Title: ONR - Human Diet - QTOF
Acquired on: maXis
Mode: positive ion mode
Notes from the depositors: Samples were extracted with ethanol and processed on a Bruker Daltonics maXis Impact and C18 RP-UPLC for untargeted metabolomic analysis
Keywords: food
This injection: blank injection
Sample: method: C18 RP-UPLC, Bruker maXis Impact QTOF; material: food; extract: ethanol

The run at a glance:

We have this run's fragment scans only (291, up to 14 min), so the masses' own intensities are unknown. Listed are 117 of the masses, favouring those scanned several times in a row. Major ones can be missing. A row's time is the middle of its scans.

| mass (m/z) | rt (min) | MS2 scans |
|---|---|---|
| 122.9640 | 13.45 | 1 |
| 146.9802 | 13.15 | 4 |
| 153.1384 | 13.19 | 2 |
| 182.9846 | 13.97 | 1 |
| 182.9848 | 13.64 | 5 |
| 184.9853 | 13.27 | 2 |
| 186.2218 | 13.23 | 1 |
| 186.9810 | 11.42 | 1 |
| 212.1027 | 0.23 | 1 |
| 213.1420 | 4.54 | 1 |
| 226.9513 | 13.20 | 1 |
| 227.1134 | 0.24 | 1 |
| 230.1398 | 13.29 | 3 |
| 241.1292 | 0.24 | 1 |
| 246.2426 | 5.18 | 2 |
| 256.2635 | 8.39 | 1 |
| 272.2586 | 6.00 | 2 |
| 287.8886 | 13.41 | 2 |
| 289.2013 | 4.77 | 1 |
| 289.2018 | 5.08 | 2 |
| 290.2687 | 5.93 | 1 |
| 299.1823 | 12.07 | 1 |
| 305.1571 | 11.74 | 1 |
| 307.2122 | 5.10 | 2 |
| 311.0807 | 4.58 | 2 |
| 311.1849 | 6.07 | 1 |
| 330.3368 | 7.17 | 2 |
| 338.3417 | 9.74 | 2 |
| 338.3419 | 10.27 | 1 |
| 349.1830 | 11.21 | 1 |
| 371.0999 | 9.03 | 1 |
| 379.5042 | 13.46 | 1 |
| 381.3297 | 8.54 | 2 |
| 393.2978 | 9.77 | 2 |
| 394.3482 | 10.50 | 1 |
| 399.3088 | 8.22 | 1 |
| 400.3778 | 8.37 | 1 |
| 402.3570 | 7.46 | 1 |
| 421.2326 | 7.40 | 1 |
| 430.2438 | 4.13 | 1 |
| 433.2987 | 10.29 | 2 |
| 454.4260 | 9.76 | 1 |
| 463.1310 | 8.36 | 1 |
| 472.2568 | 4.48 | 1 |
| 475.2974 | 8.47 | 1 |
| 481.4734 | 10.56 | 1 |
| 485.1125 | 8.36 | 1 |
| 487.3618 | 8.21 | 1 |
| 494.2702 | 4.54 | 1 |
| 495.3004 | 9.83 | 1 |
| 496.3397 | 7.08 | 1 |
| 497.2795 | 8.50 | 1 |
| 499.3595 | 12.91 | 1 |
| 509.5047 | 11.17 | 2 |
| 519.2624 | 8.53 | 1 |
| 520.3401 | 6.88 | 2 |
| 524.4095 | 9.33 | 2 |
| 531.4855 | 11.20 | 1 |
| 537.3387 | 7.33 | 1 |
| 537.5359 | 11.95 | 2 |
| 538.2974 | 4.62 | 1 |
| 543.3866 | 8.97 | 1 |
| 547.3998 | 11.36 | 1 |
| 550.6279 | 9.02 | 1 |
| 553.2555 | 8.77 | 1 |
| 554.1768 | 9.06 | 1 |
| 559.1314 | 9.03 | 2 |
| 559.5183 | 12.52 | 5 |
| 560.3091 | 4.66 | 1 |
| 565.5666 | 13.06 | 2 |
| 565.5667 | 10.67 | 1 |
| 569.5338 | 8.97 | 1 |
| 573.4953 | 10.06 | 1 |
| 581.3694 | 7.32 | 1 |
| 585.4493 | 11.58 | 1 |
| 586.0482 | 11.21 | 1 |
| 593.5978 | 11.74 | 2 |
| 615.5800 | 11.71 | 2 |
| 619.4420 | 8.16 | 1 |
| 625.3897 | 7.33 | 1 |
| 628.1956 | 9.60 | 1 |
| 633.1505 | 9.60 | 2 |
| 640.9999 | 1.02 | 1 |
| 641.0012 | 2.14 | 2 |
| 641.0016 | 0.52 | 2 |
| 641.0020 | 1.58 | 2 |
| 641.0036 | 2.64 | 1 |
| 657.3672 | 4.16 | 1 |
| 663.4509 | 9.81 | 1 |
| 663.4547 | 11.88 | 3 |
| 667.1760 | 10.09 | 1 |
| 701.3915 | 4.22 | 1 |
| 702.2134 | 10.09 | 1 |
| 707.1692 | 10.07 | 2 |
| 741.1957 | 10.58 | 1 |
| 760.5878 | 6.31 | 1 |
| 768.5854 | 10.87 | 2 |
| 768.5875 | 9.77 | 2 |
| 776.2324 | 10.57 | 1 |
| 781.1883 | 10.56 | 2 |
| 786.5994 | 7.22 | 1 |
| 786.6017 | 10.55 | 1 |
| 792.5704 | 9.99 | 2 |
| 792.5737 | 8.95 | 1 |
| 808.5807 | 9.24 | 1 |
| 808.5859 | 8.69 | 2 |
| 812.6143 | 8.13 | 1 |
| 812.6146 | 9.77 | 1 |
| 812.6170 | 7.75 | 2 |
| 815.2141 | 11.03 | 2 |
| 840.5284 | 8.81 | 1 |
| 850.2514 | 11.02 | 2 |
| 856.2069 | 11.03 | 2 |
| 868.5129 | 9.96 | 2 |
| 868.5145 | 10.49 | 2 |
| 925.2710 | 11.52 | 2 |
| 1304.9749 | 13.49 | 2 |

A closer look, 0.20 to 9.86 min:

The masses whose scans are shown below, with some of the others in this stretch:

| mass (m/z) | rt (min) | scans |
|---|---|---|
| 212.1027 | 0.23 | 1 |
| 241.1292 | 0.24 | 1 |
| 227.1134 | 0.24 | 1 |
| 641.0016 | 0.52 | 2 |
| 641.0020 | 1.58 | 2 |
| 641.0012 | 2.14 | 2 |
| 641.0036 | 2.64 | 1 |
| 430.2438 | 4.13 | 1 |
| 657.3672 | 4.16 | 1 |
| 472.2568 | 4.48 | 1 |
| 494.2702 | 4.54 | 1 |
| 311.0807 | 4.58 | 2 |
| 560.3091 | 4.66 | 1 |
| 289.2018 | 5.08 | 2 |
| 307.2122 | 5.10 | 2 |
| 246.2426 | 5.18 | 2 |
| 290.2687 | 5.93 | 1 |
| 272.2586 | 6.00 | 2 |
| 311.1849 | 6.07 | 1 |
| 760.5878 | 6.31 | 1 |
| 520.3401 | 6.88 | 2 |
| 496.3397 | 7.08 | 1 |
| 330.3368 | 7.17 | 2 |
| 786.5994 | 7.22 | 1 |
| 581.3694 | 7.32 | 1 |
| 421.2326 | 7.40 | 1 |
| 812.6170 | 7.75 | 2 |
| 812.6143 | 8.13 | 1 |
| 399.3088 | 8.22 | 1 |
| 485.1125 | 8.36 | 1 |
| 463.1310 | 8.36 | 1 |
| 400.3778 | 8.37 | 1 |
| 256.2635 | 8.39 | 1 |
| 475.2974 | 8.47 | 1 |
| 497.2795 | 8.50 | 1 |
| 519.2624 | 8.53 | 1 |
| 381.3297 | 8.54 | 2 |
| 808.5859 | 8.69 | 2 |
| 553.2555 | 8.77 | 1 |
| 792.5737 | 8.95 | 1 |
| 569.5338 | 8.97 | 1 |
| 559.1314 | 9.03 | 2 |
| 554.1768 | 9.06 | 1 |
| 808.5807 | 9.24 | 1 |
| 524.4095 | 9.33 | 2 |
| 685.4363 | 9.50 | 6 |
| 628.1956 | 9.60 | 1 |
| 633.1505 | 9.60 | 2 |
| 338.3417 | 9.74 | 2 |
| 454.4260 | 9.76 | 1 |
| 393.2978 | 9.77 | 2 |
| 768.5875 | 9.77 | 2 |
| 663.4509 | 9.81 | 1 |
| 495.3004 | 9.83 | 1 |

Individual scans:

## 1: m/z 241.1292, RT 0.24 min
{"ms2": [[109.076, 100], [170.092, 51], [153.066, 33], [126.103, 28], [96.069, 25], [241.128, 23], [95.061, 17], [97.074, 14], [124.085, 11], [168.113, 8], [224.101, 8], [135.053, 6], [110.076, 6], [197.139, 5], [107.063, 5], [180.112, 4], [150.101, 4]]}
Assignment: Level 2: Anserine | C10H16N4O3 | [M+H]+ | Cn1cncc1CC(N=C(O)CCN)C(=O)O. Belongs to Organic acids and derivatives > Peptidomimetics.
Peaks: 95.061 = C5H7N2+ (C5H10N2O3 lost) | 109.076 = C6H9N2+ (C4H8N2O3 lost) | 126.103 = C6H12N3+ (C4H5NO3 lost) | 153.066 = C7H9N2O2+ (C3H8N2O lost) | 168.113 = C8H14N3O+ (C2H3NO2 lost) | 170.092 = C7H12N3O2+ (C3H5NO lost) | 197.139 = C9H17N4O+ (CO2 lost) | 241.128 = precursor

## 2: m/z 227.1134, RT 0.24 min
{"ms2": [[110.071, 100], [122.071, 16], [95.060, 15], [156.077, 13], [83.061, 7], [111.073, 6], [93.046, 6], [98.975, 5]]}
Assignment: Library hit: Carnosine; C9H14N4O3; [M+H]+; NCCC(=O)NC(Cc1cnc[nH]1)C(=O)O. Isomers are not excluded. (Organic acids and derivatives > Peptidomimetics).
Peaks: 93.046 = C5H5N2+ (C4H10N2O3 lost) | 95.060 = C5H7N2+ (C4H8N2O3 lost) | 110.071 = C5H8N3+ histidine immonium | 122.071 = C6H8N3+ (C3H7NO3 lost) | 156.077 = C6H10N3O2+ (C3H5NO lost)

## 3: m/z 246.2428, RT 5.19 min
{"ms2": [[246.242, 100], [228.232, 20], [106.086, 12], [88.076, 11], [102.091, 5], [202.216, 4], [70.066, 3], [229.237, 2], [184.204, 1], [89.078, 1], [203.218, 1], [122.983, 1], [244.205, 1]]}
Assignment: Ion formula C14H32NO2+; adduct and structure open. Estimated probability 1.00.
Peaks: 70.066 = C4H8N+ | 88.076 = C4H10NO+ (C10H22O lost) | 102.091 = C5H12NO+ (C9H20O lost) | 106.086 = C4H12NO2+ (C10H20 lost) | 202.216 = C12H28NO+ (C2H4O lost) | 228.232 = C14H30NO+ (H2O lost) | 246.242 = precursor
Chance of each structure: 2-[decyl(2-hydroxyethyl)amino]ethanol, CCCCCCCCCCN(CCO)CCO as [M+H]+ (0.43) | Myristic acid, CCCCCCCCCCCCCC(=O)O as [M+NH4]+ (0.12) | something else (0.45)

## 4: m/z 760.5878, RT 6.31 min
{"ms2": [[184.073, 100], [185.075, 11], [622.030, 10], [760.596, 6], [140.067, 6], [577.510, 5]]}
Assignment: [M+H]+ of PC 34:1, C42H82NO8P (rule-based lipid annotation). Sum composition; the individual chains are not resolved.
Peaks: 184.073 = C5H15NO4P+

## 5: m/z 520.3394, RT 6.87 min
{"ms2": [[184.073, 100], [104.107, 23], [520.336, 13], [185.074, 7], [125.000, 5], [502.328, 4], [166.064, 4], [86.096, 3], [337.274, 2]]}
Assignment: lysophosphatidylcholine; LPC 18:2; C26H50NO7P; [M+H]+. The chain is known only by its carbons and double bonds.
Peaks: 104.107 = C5H14NO+ | 125.000 = C2H6O4P+ | 184.073 = C5H15NO4P+ | 502.328 = C26H49NO6P+ (H2O lost) | 520.336 = precursor

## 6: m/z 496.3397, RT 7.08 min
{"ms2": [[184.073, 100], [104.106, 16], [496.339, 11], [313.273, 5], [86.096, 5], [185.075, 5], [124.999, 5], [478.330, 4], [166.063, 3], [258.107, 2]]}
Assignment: Level 3: LPC 16:0 | C24H50NO7P | [M+H]+. The spectrum gives chain length, not branching or attachment site.
Peaks: 86.096 = C5H12N+ | 104.106 = C5H14NO+ | 184.073 = C5H15NO4P+ | 313.273 = C19H37O3+ (C5H14NO4P lost) | 496.339 = precursor

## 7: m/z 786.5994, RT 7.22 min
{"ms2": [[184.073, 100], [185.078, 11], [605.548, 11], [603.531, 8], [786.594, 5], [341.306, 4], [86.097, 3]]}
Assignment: Lipid: PC 36:2 (C44H84NO8P, [M+H]+). Sum composition; the individual chains are not resolved.
Peaks: 184.073 = C5H15NO4P+ | 605.548 = C39H73O4+ (C5H12NO4P lost) | 786.594 = precursor

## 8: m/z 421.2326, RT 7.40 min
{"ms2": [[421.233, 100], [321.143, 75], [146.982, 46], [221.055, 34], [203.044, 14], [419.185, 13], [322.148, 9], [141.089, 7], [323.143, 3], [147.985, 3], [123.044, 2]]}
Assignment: Ion C18H39NaO7P+, likely [M+Na]+ of C18H39O7P; structure open. Estimated probability 0.99. Likely class: Organic phosphoric acids and derivatives.
Peaks: 141.089 = C6H14NaO2+ | 146.982 = C2H5NaO4P+ | 203.044 = C6H13NaO4P+ | 221.055 = C6H15NaO5P+ | 321.143 = C12H27NaO6P+ (C6H12O lost) | 421.233 = precursor
Chance of each structure for C18H39O7P [M+Na]+: Tri(butoxyethyl)phosphate, CCCCOCCOP(=O)(OCCOCCCC)OCCOCCCC (0.17) | something else (0.83)

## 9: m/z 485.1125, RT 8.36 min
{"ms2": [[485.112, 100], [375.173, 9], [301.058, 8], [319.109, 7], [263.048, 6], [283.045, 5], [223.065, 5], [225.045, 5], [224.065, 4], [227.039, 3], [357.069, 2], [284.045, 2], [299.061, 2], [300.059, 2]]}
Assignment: Likely siloxane background ion. Estimated probability 0.90.

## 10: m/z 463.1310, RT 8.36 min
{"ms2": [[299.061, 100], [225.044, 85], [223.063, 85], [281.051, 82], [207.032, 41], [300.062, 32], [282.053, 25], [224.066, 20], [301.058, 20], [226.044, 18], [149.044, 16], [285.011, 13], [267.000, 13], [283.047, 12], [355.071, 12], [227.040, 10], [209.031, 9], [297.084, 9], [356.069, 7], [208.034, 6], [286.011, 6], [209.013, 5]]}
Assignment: Fragments with one fitting formula: 149.044 C5H9O5+. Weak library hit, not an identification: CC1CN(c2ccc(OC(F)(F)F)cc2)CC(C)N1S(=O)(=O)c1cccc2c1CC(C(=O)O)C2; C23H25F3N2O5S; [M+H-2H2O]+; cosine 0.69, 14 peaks.

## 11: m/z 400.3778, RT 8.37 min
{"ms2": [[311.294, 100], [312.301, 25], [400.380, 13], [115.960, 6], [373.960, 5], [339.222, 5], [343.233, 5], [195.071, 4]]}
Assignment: Tentative composition C24H50NO3+. Estimated probability 0.90.
Peaks: 311.294 = C20H39O2+ (C4H11NO lost) | 400.380 = precursor
Chance of each structure for C24H50NO3 [M]+: 2-hydroxyethyl-dimethyl-(2-octadecanoyloxyethyl)azanium, CCCCCCCCCCCCCCCCCC(=O)OCC[N+](C)(C)CCO (0.42) | something else (0.58)

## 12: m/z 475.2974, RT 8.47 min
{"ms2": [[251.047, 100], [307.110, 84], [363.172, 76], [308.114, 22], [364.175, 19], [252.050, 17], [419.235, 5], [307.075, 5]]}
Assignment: Ion C28H44O4P+, likely [M+H]+ of C28H43O4P; structure open. Estimated probability 0.90. Likely class: Organic phosphoric acids and derivatives.
Peaks: 251.047 = C12H12O4P+ | 307.110 = C16H20O4P+ (C12H24 lost) | 363.172 = C20H28O4P+ (C8H16 lost) | 419.235 = C24H36O4P+ (C4H8 lost)

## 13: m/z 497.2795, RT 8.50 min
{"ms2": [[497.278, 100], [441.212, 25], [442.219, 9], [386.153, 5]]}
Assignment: Comes out with scan 12, and together they fit one molecule, C28H43O4P, as [M+H]+ there and [M+Na]+ here. The ion is then C28H43NaO4P+.

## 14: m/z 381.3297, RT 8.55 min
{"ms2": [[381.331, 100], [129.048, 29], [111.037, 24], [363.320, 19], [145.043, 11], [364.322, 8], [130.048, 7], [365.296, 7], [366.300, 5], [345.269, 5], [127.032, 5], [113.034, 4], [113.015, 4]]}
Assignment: Precursor loses H2O to 363.320. Fragments with one fitting formula: 113.034 C4H5N2O2+.

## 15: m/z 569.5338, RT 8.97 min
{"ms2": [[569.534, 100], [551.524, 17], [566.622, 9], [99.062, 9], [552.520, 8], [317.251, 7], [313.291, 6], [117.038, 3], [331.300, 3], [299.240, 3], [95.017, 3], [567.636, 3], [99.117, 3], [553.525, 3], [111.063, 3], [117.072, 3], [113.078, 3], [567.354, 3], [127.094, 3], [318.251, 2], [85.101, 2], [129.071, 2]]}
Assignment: Precursor loses H2O to 551.524. Fragments with one fitting formula: 129.071 C10H9+, 99.117 C7H15+, 85.101 C6H13+.

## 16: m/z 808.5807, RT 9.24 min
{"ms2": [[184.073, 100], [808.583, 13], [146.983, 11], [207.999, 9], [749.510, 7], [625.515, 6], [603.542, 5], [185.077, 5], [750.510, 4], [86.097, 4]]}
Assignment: Tentative composition C46H81NO8P+. The selected precursor is its M+2 isotope peak. Estimated probability 0.50.

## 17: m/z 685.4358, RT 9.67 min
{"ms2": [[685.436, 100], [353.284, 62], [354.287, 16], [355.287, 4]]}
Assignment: [M+Na]+ of C42H63O4P, probably Tris(2,4-di-tert-butylphenyl)phosphate, CC(C)(C)c1ccc(OP(=O)(Oc2ccc(C(C)(C)C)cc2C(C)(C)C)Oc2ccc(C(C)(C)C)cc2C(C)(C)C)c(C(C)(C)C)c1. Estimated probability 0.77. Likely class: Organic phosphoric acids and derivatives. This ion alone may not settle the call.
Peaks: 353.284 = C25H37O+ | 685.436 = precursor

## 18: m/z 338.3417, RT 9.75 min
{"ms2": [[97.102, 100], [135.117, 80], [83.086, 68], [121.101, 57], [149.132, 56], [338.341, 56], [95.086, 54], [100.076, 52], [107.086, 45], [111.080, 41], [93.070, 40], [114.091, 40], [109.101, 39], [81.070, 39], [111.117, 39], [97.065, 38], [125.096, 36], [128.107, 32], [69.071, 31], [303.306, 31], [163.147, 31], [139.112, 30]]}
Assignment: Ion C22H44NO+, likely [M+H]+ of C22H43NO; structure open. Estimated probability 0.96. Likely class: Fatty Acyls.
Peaks: 69.071 = C5H9+ | 81.070 = C6H9+ | 83.086 = C6H11+ | 93.070 = C7H9+ | 95.086 = C7H11+ | 97.065 = C6H9O+ | 97.102 = C7H13+ | 100.076 = C5H10NO+ | 107.086 = C8H11+ | 109.101 = C8H13+ | 111.080 = C7H11O+ | 111.117 = C8H15+ | 114.091 = C6H12NO+ | 121.101 = C9H13+ | 125.096 = C8H13O+ | 128.107 = C7H14NO+ | 135.117 = C10H15+ | 139.112 = C9H15O+ (C13H29N lost) | 149.132 = C11H17+ | 303.306 = C22H39+ (H2O + NH3 lost) | 338.341 = precursor

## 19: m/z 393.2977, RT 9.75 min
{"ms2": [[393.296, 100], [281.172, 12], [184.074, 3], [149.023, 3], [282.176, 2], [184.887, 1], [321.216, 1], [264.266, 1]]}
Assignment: Tentatively Di(2-ethylhexyl) adipate, CCCCC(CC)COC(=O)CCCCC(=O)OCC(CC)CCCC (C22H42O4, [M+Na]+). Estimated probability 0.60. Likely class: Fatty Acyls. This scan alone may not settle the call.
Peaks: 281.172 = C14H26NaO4+ (C8H16 lost) | 393.296 = precursor
Chance of each structure for C22H42O4 [M+Na]+: Di(2-ethylhexyl) adipate, CCCCC(CC)COC(=O)CCCCC(=O)OCC(CC)CCCC (0.60) | Dioctyl adipate, CCCCCCCCOC(=O)CCCCC(=O)OCCCCCCCC (0.13) | bis(6-methylheptyl) hexanedioate, CC(C)CCCCCOC(=O)CCCCC(=O)OCCCCCC(C)C (0.03) | something else (0.24)

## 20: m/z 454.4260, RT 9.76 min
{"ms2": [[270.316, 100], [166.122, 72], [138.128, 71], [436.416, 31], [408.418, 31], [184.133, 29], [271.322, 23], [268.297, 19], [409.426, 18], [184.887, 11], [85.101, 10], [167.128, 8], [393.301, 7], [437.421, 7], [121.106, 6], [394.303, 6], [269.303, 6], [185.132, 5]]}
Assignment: [M+H]+ of C28H55NO3; a weak lead is 10-(octadecylamino)-10-oxodecanoic acid, CCCCCCCCCCCCCCCCCCNC(=O)CCCCCCCCC(=O)O or something close to it. Estimated probability 0.69. Likely class: Fatty Acyls.
Peaks: 85.101 = C6H13+ | 138.128 = C9H16N+ | 166.122 = C10H16NO+ | 184.133 = C10H18NO2+ | 185.132 = C14H17+ | 270.316 = C18H40N+ (C10H16O3 lost) | 436.416 = C28H54NO2+ (H2O lost)

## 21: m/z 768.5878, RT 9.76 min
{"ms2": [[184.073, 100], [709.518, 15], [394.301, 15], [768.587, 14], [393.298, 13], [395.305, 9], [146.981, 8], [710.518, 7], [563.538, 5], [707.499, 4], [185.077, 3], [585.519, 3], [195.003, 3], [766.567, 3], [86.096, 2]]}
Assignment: Likely the lipid PC O-36:4 (C44H82NO7P, [M+H]+). This scan alone may not settle the call. Estimated probability 0.80.
Peaks: 184.073 = C5H15NO4P+ | 393.298 = C24H41O4+ | 563.538 = C37H71O3+ | 709.518 = C41H74O7P+ (C3H9N lost) | 768.587 = precursor

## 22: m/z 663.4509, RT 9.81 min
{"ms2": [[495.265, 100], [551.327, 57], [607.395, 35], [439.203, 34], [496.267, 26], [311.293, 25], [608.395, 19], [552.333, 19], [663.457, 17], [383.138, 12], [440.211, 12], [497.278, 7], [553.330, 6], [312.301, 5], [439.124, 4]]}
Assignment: Tris(2,4-di-tert-butylphenyl)phosphate, C42H63O4P, [M+H]+, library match (level 2). SMILES CC(C)(C)c1ccc(OP(=O)(Oc2ccc(C(C)(C)C)cc2C(C)(C)C)Oc2ccc(C(C)(C)C)cc2C(C)(C)C)c(C(C)(C)C)c1. Class: Organic phosphoric acids and derivatives.
Peaks: 439.203 = C26H32O4P+ | 440.211 = C26H33O4P+• | 495.265 = C30H40O4P+ (C12H24 lost) | 551.327 = C34H48O4P+ (C8H16 lost) | 663.457 = precursor

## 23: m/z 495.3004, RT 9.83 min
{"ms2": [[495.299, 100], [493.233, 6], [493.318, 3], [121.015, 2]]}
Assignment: Ion formula C29H45NaO3P+; adduct and structure open. This ion alone may not settle the call.

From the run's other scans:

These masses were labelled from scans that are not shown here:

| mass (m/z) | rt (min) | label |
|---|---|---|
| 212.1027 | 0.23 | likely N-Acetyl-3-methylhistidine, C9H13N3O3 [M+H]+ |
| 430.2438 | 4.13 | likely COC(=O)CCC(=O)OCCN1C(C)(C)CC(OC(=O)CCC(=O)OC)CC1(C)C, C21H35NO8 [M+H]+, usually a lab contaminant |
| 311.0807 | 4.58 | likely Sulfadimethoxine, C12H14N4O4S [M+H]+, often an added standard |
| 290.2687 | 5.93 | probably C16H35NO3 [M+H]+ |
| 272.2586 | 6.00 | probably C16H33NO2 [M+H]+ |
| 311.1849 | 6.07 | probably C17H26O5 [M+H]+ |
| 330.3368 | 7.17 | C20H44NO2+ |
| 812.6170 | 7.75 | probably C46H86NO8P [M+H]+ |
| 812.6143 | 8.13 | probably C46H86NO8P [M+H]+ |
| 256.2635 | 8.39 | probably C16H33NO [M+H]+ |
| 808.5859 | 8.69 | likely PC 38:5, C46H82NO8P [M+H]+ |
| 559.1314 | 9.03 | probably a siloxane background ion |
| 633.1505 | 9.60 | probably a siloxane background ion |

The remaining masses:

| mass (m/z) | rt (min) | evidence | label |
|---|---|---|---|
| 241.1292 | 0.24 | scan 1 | putatively Anserine, C10H16N4O3 [M+H]+ |
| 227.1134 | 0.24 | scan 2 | putatively Carnosine, C9H14N4O3 [M+H]+ |
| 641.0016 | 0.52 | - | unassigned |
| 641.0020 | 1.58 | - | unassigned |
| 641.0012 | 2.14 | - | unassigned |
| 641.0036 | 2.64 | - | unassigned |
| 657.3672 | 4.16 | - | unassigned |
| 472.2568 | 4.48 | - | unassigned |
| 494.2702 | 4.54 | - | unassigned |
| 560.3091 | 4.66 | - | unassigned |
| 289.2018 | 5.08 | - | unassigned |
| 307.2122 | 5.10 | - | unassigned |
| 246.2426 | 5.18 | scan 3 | C14H32NO2+ |
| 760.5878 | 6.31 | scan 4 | PC 34:1, C42H82NO8P [M+H]+ |
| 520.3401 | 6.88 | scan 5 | LPC 18:2, C26H50NO7P [M+H]+ |
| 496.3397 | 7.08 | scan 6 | LPC 16:0, C24H50NO7P [M+H]+ |
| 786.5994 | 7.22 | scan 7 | PC 36:2, C44H84NO8P [M+H]+ |
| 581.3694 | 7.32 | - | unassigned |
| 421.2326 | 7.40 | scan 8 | probably C18H39O7P [M+Na]+ |
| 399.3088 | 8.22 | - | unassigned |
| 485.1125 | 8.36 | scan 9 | probably a siloxane background ion |
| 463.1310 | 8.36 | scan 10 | unassigned |
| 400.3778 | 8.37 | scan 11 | tentatively C24H50NO3+ |
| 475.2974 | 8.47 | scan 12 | probably C28H43O4P [M+H]+ |
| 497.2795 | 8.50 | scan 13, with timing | probably [M+Na]+ of the molecule that gives 475.2974 (C28H43O4P) |
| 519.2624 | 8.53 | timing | probably [M+2Na-H]+ of the molecule that gives 475.2974 (C28H43O4P) |
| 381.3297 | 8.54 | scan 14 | unassigned |
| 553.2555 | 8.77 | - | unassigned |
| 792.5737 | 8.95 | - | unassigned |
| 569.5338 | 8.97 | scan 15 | unassigned |
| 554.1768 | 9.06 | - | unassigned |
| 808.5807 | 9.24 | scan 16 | perhaps an isotope peak of C46H81NO8P+ |
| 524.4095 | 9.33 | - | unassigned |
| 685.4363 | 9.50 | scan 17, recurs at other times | likely Tris(2,4-di-tert-butylphenyl)phosphate, C42H63O4P [M+Na]+, usually a lab contaminant (perhaps background, or a peak's tail) |
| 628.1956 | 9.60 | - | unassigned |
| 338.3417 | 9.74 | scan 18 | probably C22H43NO [M+H]+ |
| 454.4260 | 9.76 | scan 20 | tentatively 10-(octadecylamino)-10-oxodecanoic acid or an isomer, C28H55NO3 [M+H]+, usually a lab contaminant |
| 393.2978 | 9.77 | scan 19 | tentatively Di(2-ethylhexyl) adipate, C22H42O4 [M+Na]+, usually a lab contaminant |
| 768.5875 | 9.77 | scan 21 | likely PC O-36:4, C44H82NO7P [M+H]+ |
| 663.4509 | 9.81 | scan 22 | putatively Tris(2,4-di-tert-butylphenyl)phosphate, C42H63O4P [M+H]+, usually a lab contaminant |
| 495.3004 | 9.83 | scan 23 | probably C29H45NaO3P+ |

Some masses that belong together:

- At 8.47 min, 3 masses probably come from one molecule, C28H43O4P: 475.2974 [M+H]+, 497.2795 [M+Na]+ and 519.2624 [M+2Na-H]+.